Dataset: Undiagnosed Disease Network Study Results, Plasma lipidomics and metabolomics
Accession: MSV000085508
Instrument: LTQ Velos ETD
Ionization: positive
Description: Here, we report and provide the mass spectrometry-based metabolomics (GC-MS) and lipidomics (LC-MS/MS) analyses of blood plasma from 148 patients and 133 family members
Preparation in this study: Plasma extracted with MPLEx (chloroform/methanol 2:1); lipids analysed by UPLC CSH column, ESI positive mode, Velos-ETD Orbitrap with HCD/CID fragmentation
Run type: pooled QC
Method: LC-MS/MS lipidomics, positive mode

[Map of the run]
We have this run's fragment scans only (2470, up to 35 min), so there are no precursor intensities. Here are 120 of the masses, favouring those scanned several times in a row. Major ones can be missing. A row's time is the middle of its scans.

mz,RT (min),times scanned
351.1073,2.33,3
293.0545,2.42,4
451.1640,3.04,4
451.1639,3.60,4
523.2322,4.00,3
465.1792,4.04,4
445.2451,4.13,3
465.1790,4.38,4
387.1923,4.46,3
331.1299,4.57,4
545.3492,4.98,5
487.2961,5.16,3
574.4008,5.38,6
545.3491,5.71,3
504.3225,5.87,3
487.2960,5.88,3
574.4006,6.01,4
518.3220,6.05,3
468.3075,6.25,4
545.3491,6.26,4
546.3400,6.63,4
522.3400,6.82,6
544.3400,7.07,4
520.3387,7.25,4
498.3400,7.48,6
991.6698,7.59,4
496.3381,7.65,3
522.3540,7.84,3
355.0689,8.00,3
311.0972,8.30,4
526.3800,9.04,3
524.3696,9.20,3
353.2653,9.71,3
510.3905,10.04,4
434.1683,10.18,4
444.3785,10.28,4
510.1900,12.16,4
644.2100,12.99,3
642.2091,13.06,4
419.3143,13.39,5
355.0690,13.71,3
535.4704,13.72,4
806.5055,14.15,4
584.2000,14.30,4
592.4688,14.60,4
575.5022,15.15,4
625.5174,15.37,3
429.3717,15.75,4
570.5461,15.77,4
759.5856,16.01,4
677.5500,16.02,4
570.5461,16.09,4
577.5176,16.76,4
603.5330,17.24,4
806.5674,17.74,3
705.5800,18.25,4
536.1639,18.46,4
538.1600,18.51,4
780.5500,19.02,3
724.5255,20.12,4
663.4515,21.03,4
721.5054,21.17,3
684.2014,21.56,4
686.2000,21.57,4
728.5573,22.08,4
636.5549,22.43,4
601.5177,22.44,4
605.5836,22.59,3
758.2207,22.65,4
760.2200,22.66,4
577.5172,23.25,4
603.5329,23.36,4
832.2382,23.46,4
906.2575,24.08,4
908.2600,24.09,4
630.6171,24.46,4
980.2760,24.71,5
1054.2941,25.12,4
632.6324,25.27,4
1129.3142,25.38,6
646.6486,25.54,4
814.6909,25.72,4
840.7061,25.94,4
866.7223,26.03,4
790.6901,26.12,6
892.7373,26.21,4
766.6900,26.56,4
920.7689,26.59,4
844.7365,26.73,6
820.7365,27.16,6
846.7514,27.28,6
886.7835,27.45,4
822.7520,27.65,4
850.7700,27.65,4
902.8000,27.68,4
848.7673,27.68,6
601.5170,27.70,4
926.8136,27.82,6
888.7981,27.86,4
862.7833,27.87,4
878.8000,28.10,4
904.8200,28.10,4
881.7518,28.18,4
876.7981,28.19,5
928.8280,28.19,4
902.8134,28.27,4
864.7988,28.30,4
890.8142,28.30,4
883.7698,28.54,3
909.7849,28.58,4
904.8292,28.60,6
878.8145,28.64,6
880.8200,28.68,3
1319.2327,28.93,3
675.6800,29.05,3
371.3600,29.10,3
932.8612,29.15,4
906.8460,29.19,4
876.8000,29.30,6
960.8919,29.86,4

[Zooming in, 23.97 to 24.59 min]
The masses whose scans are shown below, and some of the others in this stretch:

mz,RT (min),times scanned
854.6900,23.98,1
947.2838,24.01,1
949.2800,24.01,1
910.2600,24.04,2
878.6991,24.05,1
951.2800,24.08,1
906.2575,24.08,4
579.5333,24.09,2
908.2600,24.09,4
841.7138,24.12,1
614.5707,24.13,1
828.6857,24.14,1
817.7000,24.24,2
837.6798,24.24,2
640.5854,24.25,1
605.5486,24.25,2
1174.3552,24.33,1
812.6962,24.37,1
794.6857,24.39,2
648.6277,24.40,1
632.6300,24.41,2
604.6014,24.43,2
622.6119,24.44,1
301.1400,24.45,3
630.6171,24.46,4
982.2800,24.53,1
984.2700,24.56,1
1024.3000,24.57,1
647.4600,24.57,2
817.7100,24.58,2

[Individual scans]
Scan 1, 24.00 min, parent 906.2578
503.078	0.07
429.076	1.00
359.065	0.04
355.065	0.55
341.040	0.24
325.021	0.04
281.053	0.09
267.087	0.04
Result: Reads as siloxane background ion. A better scan would help confirm this.

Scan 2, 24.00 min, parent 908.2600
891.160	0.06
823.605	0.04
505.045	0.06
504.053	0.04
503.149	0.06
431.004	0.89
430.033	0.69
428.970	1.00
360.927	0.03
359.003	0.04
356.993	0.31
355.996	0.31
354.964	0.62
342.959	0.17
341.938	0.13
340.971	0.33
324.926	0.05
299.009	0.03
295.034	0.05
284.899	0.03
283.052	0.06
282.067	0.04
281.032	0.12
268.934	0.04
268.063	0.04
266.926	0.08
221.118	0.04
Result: Reads as siloxane background ion. A better scan would help confirm this.

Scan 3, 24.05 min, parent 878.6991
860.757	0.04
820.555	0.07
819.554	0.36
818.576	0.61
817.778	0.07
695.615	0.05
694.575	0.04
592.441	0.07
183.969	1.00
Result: Ion formula probably C52H97NO7P+. A better scan would help confirm this. Much of the strong signal is not assigned to this ion.

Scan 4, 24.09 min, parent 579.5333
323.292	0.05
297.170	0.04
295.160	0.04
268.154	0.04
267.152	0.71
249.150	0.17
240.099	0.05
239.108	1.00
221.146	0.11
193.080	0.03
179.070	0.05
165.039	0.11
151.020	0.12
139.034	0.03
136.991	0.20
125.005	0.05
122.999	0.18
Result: Ion formula C37H71O4+; adduct and structure open. A better scan would help confirm this.

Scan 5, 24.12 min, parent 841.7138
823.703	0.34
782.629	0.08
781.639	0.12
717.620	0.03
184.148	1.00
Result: Ion formula probably C49H98N2O6P+. A better scan would help confirm this. Much of the strong signal is not assigned to this ion.

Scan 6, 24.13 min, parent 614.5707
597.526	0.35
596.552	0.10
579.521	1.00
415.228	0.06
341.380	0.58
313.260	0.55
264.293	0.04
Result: Ion formula probably C37H76NO5+. A better scan would help confirm this.

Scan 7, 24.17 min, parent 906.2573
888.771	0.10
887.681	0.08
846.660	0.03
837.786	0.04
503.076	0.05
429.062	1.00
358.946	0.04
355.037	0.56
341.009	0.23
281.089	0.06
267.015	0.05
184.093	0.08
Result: Reads as siloxane background ion. A better scan would help confirm this.

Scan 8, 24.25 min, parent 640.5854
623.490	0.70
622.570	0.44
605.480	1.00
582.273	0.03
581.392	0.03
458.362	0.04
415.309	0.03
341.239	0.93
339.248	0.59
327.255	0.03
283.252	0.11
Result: Ion formula probably C39H78NO5+. A better scan would help confirm this. Much of the strong signal is not assigned to this ion.

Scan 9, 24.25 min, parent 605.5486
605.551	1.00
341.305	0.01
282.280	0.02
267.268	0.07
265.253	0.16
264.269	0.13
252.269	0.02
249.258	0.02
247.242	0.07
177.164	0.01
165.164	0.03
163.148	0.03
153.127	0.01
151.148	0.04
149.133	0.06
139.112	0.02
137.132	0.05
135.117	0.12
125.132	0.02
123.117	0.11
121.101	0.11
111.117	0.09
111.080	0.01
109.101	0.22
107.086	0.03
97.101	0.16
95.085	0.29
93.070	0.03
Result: Ion C39H73O4+, likely [M+H-H2O]+ of C39H74O5; structure open.
Peaks:
  m/z 93.070 C7H9+
  m/z 95.085 C7H11+
  m/z 97.101 C7H13+
  m/z 107.086 C8H11+
  m/z 109.101 C8H13+
  m/z 111.080 C7H11O+
  m/z 111.117 C8H15+
  m/z 121.101 C9H13+
  m/z 123.117 C9H15+
  m/z 125.132 C9H17+
  m/z 135.117 C10H15+
  m/z 137.132 C10H17+
  m/z 139.112 C9H15O+
  m/z 149.133 C11H17+
  m/z 151.148 C11H19+
  m/z 163.148 C12H19+
  m/z 165.164 C12H21+
  m/z 247.242 C18H31+
  m/z 249.258 C18H33+
  m/z 265.253 C18H33O+
  m/z 267.268 C18H35O+
  m/z 341.305 C21H41O3+
  m/z 605.551 C39H73O4+ precursor

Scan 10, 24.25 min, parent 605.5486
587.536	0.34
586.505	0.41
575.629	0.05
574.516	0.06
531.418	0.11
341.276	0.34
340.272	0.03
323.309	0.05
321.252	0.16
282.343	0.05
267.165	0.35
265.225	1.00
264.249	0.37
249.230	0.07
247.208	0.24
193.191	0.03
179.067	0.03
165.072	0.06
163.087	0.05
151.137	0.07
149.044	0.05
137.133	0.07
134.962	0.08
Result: Ion formula probably C39H73O4+. Much of the strong signal is not assigned to this ion.

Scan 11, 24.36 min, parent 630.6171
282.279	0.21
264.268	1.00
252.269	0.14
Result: [M+H-H2O]+ of Cer 18:1;O2/24:1, C42H81NO3 (rule-based lipid annotation). Double-bond positions are not determined.
Peaks:
  m/z 252.269 C17H34N+
  m/z 264.268 C18H34N+
  m/z 282.279 C18H36NO+

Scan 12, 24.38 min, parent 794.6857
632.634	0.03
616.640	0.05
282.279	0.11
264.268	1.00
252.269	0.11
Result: Ion C48H92NO7+, likely [M+H-H2O]+ of C48H93NO8; structure open.
Peaks:
  m/z 252.269 C17H34N+
  m/z 264.268 C18H34N+
  m/z 282.279 C18H36NO+
  m/z 616.640 C42H82NO+

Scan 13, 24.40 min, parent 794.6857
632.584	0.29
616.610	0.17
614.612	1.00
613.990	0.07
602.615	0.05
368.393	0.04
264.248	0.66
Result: Ion formula C48H92NO7+; adduct and structure open. A better scan would help confirm this.

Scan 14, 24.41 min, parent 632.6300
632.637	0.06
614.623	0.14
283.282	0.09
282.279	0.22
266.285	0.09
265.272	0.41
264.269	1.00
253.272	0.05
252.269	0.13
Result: ceramide; Cer 18:1;O2/24:0; C42H83NO3; [M+H-H2O]+. Double-bond positions are not determined.
Peaks:
  m/z 252.269 C17H34N+
  m/z 264.269 C18H34N+
  m/z 282.279 C18H36NO+
  m/z 614.623 C42H80NO+
  m/z 632.637 C42H82NO2+ precursor

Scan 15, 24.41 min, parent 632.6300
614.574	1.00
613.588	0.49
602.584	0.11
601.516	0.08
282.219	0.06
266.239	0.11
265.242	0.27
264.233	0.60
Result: Ion formula C42H82NO2+; adduct and structure open. A better scan would help confirm this. Much of the strong signal is not assigned to this ion.

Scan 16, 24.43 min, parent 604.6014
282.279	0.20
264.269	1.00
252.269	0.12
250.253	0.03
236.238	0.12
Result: Fragments are those of a ceramide. Mass fits Cer 18:1;O2/22:0, C40H79NO3, as [M+H-H2O]+. Double-bond positions are not determined.
Peaks:
  m/z 236.238 C16H30N+
  m/z 252.269 C17H34N+
  m/z 264.269 C18H34N+
  m/z 282.279 C18H36NO+

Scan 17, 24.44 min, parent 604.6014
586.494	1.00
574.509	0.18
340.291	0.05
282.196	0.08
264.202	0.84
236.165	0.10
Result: Ion formula C40H78NO2+; adduct and structure open. A better scan would help confirm this. Much of the strong signal is not assigned to this ion.

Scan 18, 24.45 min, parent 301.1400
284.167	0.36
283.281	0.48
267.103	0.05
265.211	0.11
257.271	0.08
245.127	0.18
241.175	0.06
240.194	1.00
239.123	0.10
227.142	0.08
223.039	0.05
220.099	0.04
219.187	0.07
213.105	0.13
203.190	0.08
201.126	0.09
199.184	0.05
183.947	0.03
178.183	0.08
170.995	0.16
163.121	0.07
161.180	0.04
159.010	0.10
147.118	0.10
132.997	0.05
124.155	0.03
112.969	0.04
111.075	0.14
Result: Ion formula C16H22NaO4+; adduct and structure open. Another ion of the same compound would help confirm this.

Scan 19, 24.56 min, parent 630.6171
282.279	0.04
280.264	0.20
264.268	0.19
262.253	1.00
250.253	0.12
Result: Ion formula C42H80NO2+; adduct and structure open.
Peaks:
  m/z 250.253 C17H32N+
  m/z 262.253 C18H32N+
  m/z 264.268 C18H34N+
  m/z 280.264 C18H34NO+

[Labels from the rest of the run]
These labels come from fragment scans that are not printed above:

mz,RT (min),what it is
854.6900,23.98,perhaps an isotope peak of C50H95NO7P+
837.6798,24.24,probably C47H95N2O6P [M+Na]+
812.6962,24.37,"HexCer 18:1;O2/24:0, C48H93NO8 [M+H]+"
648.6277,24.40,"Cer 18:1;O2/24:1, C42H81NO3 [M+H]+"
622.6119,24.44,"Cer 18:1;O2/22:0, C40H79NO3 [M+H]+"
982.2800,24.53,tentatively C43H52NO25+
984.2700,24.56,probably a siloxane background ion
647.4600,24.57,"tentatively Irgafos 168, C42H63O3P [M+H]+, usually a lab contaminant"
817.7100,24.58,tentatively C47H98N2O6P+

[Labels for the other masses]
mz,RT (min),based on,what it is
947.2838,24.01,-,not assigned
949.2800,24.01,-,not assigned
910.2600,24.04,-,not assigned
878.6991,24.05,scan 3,tentatively C52H97NO7P+ (the spectrum may be mixed)
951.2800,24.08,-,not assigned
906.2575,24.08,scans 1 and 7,probably a siloxane background ion
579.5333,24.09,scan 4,probably C37H71O4+
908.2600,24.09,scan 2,probably a siloxane background ion
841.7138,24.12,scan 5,tentatively C49H98N2O6P+ (the spectrum may be mixed)
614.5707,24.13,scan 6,tentatively C37H76NO5+
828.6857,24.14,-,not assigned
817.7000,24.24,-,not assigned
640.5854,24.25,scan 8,tentatively C39H78NO5+ (the spectrum may be mixed)
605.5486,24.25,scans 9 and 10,probably C39H74O5 [M+H-H2O]+
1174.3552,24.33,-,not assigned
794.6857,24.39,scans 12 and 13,probably C48H93NO8 [M+H-H2O]+
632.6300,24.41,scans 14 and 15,"Cer 18:1;O2/24:0, C42H83NO3 [M+H-H2O]+"
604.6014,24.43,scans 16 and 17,"Cer 18:1;O2/22:0, C40H79NO3 [M+H-H2O]+"
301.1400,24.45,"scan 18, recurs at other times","probably C16H22NaO4+ (perhaps background, or a peak's tail)"
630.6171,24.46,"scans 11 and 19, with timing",probably [M+H-H2O]+ of the molecule that gives 648.6277 (Cer 18:1;O2/24:1)
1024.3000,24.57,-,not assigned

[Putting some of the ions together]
- At 24.40 min, 2 masses probably come from one molecule, Cer 18:1;O2/24:1 (C42H81NO3): 648.6277 [M+H]+ and 630.6171 [M+H-H2O]+.